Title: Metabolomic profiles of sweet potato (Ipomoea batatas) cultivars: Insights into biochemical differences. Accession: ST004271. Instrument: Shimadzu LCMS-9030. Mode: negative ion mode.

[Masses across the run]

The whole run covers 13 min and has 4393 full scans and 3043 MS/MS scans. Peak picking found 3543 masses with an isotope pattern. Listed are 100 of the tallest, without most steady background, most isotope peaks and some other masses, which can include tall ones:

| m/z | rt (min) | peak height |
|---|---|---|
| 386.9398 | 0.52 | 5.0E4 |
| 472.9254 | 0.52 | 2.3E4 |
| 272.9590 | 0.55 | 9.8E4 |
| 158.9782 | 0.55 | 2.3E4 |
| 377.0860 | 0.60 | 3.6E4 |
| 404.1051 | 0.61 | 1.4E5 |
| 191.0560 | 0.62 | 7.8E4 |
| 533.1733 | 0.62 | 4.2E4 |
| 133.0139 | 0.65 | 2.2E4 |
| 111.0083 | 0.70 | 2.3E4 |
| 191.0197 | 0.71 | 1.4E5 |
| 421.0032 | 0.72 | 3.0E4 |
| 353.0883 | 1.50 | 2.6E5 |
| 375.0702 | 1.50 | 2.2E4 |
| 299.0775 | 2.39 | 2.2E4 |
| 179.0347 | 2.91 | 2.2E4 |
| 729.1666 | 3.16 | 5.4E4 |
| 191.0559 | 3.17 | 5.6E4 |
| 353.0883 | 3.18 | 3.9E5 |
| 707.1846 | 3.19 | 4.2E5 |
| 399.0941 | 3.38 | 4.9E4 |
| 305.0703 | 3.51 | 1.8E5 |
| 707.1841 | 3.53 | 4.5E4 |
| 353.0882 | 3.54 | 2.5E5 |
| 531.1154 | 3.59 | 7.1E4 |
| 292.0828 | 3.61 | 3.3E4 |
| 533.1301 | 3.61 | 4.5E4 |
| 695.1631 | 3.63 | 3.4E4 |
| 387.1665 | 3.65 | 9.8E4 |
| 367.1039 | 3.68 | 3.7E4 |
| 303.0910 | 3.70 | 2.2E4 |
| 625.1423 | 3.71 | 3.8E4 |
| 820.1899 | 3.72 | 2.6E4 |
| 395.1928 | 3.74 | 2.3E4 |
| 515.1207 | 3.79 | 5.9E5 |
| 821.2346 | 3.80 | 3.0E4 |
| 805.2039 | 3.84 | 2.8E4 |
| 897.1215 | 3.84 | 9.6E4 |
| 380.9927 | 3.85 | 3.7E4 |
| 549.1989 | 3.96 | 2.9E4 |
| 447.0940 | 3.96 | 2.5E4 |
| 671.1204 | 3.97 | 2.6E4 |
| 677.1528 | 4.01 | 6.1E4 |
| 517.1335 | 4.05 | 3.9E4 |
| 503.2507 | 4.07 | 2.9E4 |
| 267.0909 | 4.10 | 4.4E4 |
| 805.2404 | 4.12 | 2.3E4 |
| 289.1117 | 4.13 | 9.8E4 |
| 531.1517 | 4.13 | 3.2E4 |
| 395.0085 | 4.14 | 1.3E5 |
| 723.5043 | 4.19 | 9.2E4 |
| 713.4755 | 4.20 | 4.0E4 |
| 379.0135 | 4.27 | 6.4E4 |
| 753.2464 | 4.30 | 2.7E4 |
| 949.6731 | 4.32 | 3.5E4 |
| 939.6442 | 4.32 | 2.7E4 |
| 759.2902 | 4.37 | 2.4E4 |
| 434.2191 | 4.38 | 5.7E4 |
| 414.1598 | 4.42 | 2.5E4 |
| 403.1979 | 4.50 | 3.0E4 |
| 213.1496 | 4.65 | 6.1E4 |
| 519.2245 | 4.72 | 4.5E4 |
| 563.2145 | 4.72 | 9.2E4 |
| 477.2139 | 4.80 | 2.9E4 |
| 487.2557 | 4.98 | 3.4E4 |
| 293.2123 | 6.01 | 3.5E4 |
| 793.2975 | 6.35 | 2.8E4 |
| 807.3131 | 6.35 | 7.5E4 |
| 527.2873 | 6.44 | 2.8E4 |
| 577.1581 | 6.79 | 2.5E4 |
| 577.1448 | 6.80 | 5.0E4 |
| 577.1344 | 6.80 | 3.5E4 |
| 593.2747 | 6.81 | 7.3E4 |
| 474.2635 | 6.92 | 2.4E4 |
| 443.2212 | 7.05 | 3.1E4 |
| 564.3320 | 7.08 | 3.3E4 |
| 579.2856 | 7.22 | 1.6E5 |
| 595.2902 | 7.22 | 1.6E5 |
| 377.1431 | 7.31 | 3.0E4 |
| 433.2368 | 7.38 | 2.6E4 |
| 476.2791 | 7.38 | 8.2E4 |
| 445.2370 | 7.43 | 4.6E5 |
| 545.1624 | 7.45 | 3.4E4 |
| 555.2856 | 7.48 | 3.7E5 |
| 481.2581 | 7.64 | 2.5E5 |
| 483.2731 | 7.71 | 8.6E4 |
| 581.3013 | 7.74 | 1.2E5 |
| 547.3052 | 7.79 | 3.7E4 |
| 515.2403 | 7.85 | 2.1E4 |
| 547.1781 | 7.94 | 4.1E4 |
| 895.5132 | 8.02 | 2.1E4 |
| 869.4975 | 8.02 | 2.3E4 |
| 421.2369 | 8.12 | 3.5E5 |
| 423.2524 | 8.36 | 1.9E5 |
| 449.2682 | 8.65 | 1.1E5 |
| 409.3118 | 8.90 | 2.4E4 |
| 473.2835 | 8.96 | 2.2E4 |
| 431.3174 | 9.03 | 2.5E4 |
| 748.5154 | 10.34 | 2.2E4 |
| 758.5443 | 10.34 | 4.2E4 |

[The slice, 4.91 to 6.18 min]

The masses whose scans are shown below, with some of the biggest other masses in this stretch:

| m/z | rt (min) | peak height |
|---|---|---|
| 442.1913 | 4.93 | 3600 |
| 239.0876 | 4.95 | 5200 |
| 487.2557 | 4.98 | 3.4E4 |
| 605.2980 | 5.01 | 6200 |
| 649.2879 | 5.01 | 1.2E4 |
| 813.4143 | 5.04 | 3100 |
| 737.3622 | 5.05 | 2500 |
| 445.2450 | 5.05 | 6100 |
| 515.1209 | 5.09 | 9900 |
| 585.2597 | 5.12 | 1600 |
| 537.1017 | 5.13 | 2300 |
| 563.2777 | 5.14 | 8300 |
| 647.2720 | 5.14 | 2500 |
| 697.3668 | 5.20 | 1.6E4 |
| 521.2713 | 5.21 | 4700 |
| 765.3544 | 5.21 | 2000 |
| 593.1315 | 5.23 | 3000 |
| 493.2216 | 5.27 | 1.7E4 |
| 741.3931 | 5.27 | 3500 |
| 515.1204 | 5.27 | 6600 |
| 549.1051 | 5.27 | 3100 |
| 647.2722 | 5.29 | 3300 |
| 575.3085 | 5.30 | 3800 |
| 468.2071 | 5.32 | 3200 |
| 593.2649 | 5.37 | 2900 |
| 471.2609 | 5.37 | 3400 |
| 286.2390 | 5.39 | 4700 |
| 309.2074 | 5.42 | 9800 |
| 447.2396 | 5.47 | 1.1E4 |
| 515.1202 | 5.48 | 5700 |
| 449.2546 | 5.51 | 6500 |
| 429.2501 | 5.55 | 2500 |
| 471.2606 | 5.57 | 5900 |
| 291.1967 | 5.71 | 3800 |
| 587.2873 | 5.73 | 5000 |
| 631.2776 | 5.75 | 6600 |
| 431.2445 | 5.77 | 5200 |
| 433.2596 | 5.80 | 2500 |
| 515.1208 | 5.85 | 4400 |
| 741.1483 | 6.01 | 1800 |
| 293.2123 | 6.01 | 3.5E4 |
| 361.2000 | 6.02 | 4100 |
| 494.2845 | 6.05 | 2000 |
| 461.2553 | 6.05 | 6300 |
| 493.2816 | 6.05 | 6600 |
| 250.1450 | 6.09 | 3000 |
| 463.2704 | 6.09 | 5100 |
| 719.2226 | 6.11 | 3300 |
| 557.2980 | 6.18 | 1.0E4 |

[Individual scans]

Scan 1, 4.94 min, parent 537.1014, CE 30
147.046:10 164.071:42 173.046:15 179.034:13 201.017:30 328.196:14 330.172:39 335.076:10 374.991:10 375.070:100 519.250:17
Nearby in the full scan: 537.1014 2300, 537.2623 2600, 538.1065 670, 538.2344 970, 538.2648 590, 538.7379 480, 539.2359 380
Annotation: Likely 3,4-di-O-caffeoylquinic acid, O=C(C=Cc1ccc(O)c(O)c1)OC1CC(O)(C(=O)O)CC(O)C1OC(=O)C=Cc1ccc(O)c(O)c1 (C25H24O12, [M+Na-2H]-). Another ion of the same compound would help confirm this. Confidence 0.73. The spectrum may be mixed.
Annotated peaks:
  147.046 = C9H7O2-
  173.046 = C7H9O5-
  179.034 = C9H7O4- caffeate
  201.017 = C9H6NaO4-
  335.076 = C16H15O8-
  375.070 = C16H16NaO9-

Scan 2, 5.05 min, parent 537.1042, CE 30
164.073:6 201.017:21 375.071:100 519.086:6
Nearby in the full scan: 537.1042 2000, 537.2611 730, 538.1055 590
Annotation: [M+Na-2H]- of C25H24O12; best candidate, uncertain: 3,4-di-O-caffeoylquinic acid, O=C(C=Cc1ccc(O)c(O)c1)OC1CC(O)(C(=O)O)CC(O)C1OC(=O)C=Cc1ccc(O)c(O)c1. Another ion of the same compound would help confirm this. Confidence 0.65.
Annotated peaks:
  201.017 = C9H6NaO4-
  375.071 = C18H15O9-

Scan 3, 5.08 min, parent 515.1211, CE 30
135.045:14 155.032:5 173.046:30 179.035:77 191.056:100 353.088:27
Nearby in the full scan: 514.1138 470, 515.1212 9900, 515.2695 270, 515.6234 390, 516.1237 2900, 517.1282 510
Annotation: Likely 3,4-di-O-caffeoylquinic acid, O=C(C=Cc1ccc(O)c(O)c1)OC1CC(O)(C(=O)O)CC(O)C1OC(=O)C=Cc1ccc(O)c(O)c1 (C25H24O12, [M-H]-). Confidence 0.70. Likely class: Organooxygen compounds.
Structure candidates for C25H24O12 [M-H]-, most likely first:
  3,4-di-O-caffeoylquinic acid, O=C(C=Cc1ccc(O)c(O)c1)OC1CC(O)(C(=O)O)CC(O)C1OC(=O)C=Cc1ccc(O)c(O)c1 (0.70)
  Isochlorogenic acid A, O=C(C=Cc1ccc(O)c(O)c1)OC1CC(O)(C(=O)O)CC(OC(=O)C=Cc2ccc(O)c(O)c2)C1O (0.05)
  not listed (0.25)
Annotated peaks:
  135.045 = C8H7O2- from *C=Cc1ccc(O)c(O)c1
  173.046 = C7H9O5-
  179.035 = C9H7O4- caffeate
  191.056 = C7H11O6- quinate
  353.088 = C16H17O9-

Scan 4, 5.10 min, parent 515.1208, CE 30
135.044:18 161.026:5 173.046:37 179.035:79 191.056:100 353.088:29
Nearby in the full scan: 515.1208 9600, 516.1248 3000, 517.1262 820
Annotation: Likely 3,4-di-O-caffeoylquinic acid, O=C(C=Cc1ccc(O)c(O)c1)OC1CC(O)(C(=O)O)CC(O)C1OC(=O)C=Cc1ccc(O)c(O)c1 (C25H24O12, [M-H]-). Confidence 0.70. Likely class: Organooxygen compounds.
Structure candidates for C25H24O12 [M-H]-, most likely first:
  3,4-di-O-caffeoylquinic acid, O=C(C=Cc1ccc(O)c(O)c1)OC1CC(O)(C(=O)O)CC(O)C1OC(=O)C=Cc1ccc(O)c(O)c1 (0.70)
  Isochlorogenic acid A, O=C(C=Cc1ccc(O)c(O)c1)OC1CC(O)(C(=O)O)CC(OC(=O)C=Cc2ccc(O)c(O)c2)C1O (0.05)
  not listed (0.25)
Annotated peaks:
  135.044 = C8H7O2- from *C=Cc1ccc(O)c(O)c1
  173.046 = C7H9O5-
  179.035 = C9H7O4- caffeate
  191.056 = C7H11O6- quinate
  353.088 = C16H17O9-

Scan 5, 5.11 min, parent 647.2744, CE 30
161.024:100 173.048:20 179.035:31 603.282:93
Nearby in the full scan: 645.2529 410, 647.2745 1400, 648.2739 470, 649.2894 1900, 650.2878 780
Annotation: C33H43O13-; most likely C33H44O13 as [M-H]-. No structure assigned. Confidence 0.96.
Annotated peaks:
  161.024 = C9H5O3-
  179.035 = C9H7O4-
  603.282 = C32H43O11- (CO2 lost)

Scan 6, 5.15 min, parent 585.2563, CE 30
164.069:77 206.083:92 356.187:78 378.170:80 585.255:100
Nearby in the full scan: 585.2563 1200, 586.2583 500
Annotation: Tentative composition C32H38N2NaO7-. Another ion of the same compound would help confirm this. Confidence 0.67.
Annotated peaks:
  164.069 = C7H11NNaO2-
  356.187 = C21H26NO4-
  585.255 = C32H38N2NaO7- precursor

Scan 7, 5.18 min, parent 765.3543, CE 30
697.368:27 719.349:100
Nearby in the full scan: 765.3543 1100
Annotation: Tentative composition C33H58NaO18-. Another ion of the same compound would help confirm this. Confidence 0.64.
Annotated peaks:
  719.349 = C32H56NaO16- (CH2O2 lost)

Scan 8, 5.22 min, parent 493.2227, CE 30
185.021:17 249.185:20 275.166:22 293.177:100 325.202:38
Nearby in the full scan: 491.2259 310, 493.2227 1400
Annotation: Formula candidates: C22H38O10P-, score 0.51. Top candidate: [M-H]- of C22H39O10P. If C22H38O10P-: assigned product ions: 325.202 C18H29O5-, 293.177 C17H25O4-, 275.166 C17H23O3-, 249.185 C16H25O2-, 185.021 C4H10O6P-.

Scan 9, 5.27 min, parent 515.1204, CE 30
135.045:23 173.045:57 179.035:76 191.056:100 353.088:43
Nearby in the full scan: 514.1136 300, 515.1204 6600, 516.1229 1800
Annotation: Likely 3,4-di-O-caffeoylquinic acid, O=C(C=Cc1ccc(O)c(O)c1)OC1CC(O)(C(=O)O)CC(O)C1OC(=O)C=Cc1ccc(O)c(O)c1 (C25H24O12, [M-H]-). Confidence 0.70. Likely class: Organooxygen compounds.
Structure candidates for C25H24O12 [M-H]-, most likely first:
  3,4-di-O-caffeoylquinic acid, O=C(C=Cc1ccc(O)c(O)c1)OC1CC(O)(C(=O)O)CC(O)C1OC(=O)C=Cc1ccc(O)c(O)c1 (0.70)
  Isochlorogenic acid A, O=C(C=Cc1ccc(O)c(O)c1)OC1CC(O)(C(=O)O)CC(OC(=O)C=Cc2ccc(O)c(O)c2)C1O (0.05)
  not listed (0.25)
Annotated peaks:
  135.045 = C8H7O2- from *C=Cc1ccc(O)c(O)c1
  173.045 = C7H9O5-
  179.035 = C9H7O4- caffeate
  191.056 = C7H11O6- quinate
  353.088 = C16H17O9-

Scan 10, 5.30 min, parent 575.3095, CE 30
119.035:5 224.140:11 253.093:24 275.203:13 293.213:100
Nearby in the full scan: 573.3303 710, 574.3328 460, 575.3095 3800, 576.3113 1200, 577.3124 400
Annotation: Composition C28H47O12-; not identified further. Confidence 0.99.
Annotated peaks:
  119.035 = C4H7O4-
  253.093 = C9H17O8-
  293.213 = C18H29O3-

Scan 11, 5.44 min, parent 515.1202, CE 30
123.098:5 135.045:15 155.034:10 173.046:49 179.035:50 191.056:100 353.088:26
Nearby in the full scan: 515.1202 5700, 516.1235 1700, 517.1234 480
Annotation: Neutral formula C25H24O12 ([M-H]-); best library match 3,4-di-O-caffeoylquinic acid, SMILES O=C(C=Cc1ccc(O)c(O)c1)OC1CC(O)(C(=O)O)CC(O)C1OC(=O)C=Cc1ccc(O)c(O)c1. The isomer Isochlorogenic acid A (O=C(C=Cc1ccc(O)c(O)c1)OC1CC(O)(C(=O)O)CC(OC(=O)C=Cc2ccc(O)c(O)c2)C1O) fits about as well.
Annotated peaks:
  135.045 = C8H7O2-
  155.034 = C7H7O4-
  173.046 = C7H9O5-
  179.035 = C9H7O4-
  191.056 = C7H11O6-
  353.088 = C16H17O9-

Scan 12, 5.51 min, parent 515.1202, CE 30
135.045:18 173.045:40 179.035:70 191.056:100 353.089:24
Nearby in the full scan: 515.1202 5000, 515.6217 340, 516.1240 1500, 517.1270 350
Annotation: Likely 3,4-di-O-caffeoylquinic acid, O=C(C=Cc1ccc(O)c(O)c1)OC1CC(O)(C(=O)O)CC(O)C1OC(=O)C=Cc1ccc(O)c(O)c1 (C25H24O12, [M-H]-). Confidence 0.70.
Structure candidates for C25H24O12 [M-H]-, most likely first:
  3,4-di-O-caffeoylquinic acid, O=C(C=Cc1ccc(O)c(O)c1)OC1CC(O)(C(=O)O)CC(O)C1OC(=O)C=Cc1ccc(O)c(O)c1 (0.70)
  Isochlorogenic acid A, O=C(C=Cc1ccc(O)c(O)c1)OC1CC(O)(C(=O)O)CC(OC(=O)C=Cc2ccc(O)c(O)c2)C1O (0.05)
  not listed (0.25)
Annotated peaks:
  135.045 = C8H7O2- from *C=Cc1ccc(O)c(O)c1
  173.045 = C7H9O5-
  179.035 = C9H7O4- caffeate
  191.056 = C7H11O6- quinate

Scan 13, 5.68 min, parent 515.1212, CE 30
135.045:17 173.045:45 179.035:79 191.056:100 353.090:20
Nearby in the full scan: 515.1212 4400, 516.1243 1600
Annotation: Likely 3,4-di-O-caffeoylquinic acid, O=C(C=Cc1ccc(O)c(O)c1)OC1CC(O)(C(=O)O)CC(O)C1OC(=O)C=Cc1ccc(O)c(O)c1 (C25H24O12, [M-H]-). Confidence 0.70. Likely class: Organooxygen compounds.
Structure candidates for C25H24O12 [M-H]-, most likely first:
  3,4-di-O-caffeoylquinic acid, O=C(C=Cc1ccc(O)c(O)c1)OC1CC(O)(C(=O)O)CC(O)C1OC(=O)C=Cc1ccc(O)c(O)c1 (0.70)
  Isochlorogenic acid A, O=C(C=Cc1ccc(O)c(O)c1)OC1CC(O)(C(=O)O)CC(OC(=O)C=Cc2ccc(O)c(O)c2)C1O (0.05)
  not listed (0.25)
Annotated peaks:
  135.045 = C8H7O2- from *C=Cc1ccc(O)c(O)c1
  173.045 = C7H9O5-
  179.035 = C9H7O4- caffeate
  191.056 = C7H11O6- quinate

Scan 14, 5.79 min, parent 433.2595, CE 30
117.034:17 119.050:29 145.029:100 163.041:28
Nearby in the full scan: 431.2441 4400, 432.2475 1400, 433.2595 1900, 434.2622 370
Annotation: C25H37O6-; most likely C25H38O6 as [M-H]-. No structure assigned. Confidence 0.99.
Structure candidates for C25H38O6 [M-H]-, most likely first:
  O=C(O)CCCCCCCC(O)CCCCCCCOC(=O)C=Cc1ccc(O)cc1 (in silico) (0.04)
  O=C(O)CCCCCCCCC(O)CCCCCCOC(=O)C=Cc1ccc(O)cc1 (in silico) (0.04)
  O=C(O)CCCCCCCCC(CCCCCCO)OC(=O)C=Cc1ccc(O)cc1 (in silico) (0.03)
  not listed (0.89)
Annotated peaks:
  117.034 = C8H5O-
  119.050 = C8H7O-
  145.029 = C9H5O2-
  163.041 = C9H7O3-

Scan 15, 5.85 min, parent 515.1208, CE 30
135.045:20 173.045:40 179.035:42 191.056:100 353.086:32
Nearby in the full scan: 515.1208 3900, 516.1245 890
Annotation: Likely 3,4-di-O-caffeoylquinic acid, O=C(C=Cc1ccc(O)c(O)c1)OC1CC(O)(C(=O)O)CC(O)C1OC(=O)C=Cc1ccc(O)c(O)c1 (C25H24O12, [M-H]-). Confidence 0.70. Likely class: Organooxygen compounds.
Structure candidates for C25H24O12 [M-H]-, most likely first:
  3,4-di-O-caffeoylquinic acid, O=C(C=Cc1ccc(O)c(O)c1)OC1CC(O)(C(=O)O)CC(O)C1OC(=O)C=Cc1ccc(O)c(O)c1 (0.70)
  Isochlorogenic acid A, O=C(C=Cc1ccc(O)c(O)c1)OC1CC(O)(C(=O)O)CC(OC(=O)C=Cc2ccc(O)c(O)c2)C1O (0.05)
  not listed (0.25)
Annotated peaks:
  135.045 = C8H7O2- from *C=Cc1ccc(O)c(O)c1
  173.045 = C7H9O5-
  179.035 = C9H7O4- caffeate
  191.056 = C7H11O6- quinate
  353.086 = C16H17O9-

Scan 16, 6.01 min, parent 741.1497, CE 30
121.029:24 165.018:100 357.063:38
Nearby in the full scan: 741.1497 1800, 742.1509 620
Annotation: Tentative composition C38H29O16-. This scan alone may not settle the call.

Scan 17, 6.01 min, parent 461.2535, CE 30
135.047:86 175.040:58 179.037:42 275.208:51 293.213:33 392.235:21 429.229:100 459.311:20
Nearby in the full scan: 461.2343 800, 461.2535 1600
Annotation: Composition C26H37O7-; not identified further. This scan alone may not settle the call.

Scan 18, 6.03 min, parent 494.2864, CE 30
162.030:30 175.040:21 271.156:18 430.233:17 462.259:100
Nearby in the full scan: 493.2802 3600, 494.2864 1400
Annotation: Tentative composition C27H41O8-. The selected precursor is its M+1 isotope peak.

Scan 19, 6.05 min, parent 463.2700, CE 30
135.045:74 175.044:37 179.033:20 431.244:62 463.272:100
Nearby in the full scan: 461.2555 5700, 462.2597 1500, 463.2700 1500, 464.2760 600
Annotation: Tentative composition C26H39O7-. This scan alone may not settle the call. Confidence 0.80.
Annotated peaks:
  135.045 = C8H7O2-
  431.244 = C25H35O6- (CH4O lost)
  463.272 = C26H39O7- precursor

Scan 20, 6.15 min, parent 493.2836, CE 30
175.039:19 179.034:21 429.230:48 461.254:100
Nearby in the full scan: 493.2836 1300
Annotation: C27H41O8-; most likely C27H42O8 as [M-H]-. No structure assigned. Confidence 0.72.
Annotated peaks:
  175.039 = C10H7O3-
  179.034 = C9H7O4-
  429.230 = C25H33O6-
  461.254 = C26H37O7- (CH4O lost)

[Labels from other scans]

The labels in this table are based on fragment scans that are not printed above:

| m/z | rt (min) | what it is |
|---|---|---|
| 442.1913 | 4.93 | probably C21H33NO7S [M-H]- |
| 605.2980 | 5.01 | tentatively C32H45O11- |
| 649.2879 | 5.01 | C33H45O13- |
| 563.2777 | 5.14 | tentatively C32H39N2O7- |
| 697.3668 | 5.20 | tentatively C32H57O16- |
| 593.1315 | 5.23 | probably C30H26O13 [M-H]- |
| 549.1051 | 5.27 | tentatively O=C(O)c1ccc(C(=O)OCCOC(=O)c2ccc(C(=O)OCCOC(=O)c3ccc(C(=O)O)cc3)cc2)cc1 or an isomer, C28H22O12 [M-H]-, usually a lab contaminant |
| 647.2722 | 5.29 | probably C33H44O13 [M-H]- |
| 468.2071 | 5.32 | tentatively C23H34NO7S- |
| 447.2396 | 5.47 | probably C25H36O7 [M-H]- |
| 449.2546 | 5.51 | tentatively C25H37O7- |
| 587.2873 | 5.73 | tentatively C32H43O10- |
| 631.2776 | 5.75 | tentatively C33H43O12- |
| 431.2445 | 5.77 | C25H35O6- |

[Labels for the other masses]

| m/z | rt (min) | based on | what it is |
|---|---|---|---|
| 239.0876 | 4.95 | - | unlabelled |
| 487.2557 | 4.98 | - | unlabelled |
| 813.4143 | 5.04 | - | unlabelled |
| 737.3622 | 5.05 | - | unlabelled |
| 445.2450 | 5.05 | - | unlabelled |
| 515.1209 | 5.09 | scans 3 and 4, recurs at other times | likely 3,4-di-O-caffeoylquinic acid, C25H24O12 [M-H]- (perhaps background, or a peak's tail) |
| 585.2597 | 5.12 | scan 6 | tentatively C32H38N2NaO7- |
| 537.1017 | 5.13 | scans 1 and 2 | likely 3,4-di-O-caffeoylquinic acid, C25H24O12 [M+Na-2H]- (the spectrum may be mixed) |
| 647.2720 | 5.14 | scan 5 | probably C33H44O13 [M-H]- |
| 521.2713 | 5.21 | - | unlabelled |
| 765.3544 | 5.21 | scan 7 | tentatively C33H58NaO18- |
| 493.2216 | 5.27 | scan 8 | unlabelled |
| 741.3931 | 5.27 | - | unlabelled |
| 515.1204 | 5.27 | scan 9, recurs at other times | likely 3,4-di-O-caffeoylquinic acid, C25H24O12 [M-H]- (perhaps background, or a peak's tail) |
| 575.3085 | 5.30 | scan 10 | C28H47O12- |
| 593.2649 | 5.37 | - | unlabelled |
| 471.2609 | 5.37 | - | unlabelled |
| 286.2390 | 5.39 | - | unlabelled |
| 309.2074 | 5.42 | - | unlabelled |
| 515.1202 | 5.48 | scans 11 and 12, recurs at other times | putatively 3,4-di-O-caffeoylquinic acid or an isomer, C25H24O12 [M-H]- (perhaps background, or a peak's tail) |
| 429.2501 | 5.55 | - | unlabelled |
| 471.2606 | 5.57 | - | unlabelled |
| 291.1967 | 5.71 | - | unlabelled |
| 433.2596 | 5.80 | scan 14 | probably C25H38O6 [M-H]- |
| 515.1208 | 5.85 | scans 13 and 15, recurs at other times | likely 3,4-di-O-caffeoylquinic acid, C25H24O12 [M-H]- (perhaps background, or a peak's tail) |
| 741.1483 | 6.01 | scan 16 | tentatively C38H29O16- |
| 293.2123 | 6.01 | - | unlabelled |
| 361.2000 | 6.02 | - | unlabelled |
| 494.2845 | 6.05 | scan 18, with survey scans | probably an isotope peak of 493.2816 |
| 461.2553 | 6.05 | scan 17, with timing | C26H37O7-, probably an in-source fragment of the molecule that gives 493.2816 (C27H42O8) |
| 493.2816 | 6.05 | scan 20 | probably C27H42O8 [M-H]- |
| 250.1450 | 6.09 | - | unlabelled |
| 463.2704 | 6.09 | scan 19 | tentatively C26H39O7- |
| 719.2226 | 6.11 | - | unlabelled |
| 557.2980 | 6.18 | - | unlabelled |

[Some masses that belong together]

- At 6.05 min, 2 masses probably come from one molecule, C27H42O8: 493.2816 [M-H]- and 461.2553 fragment.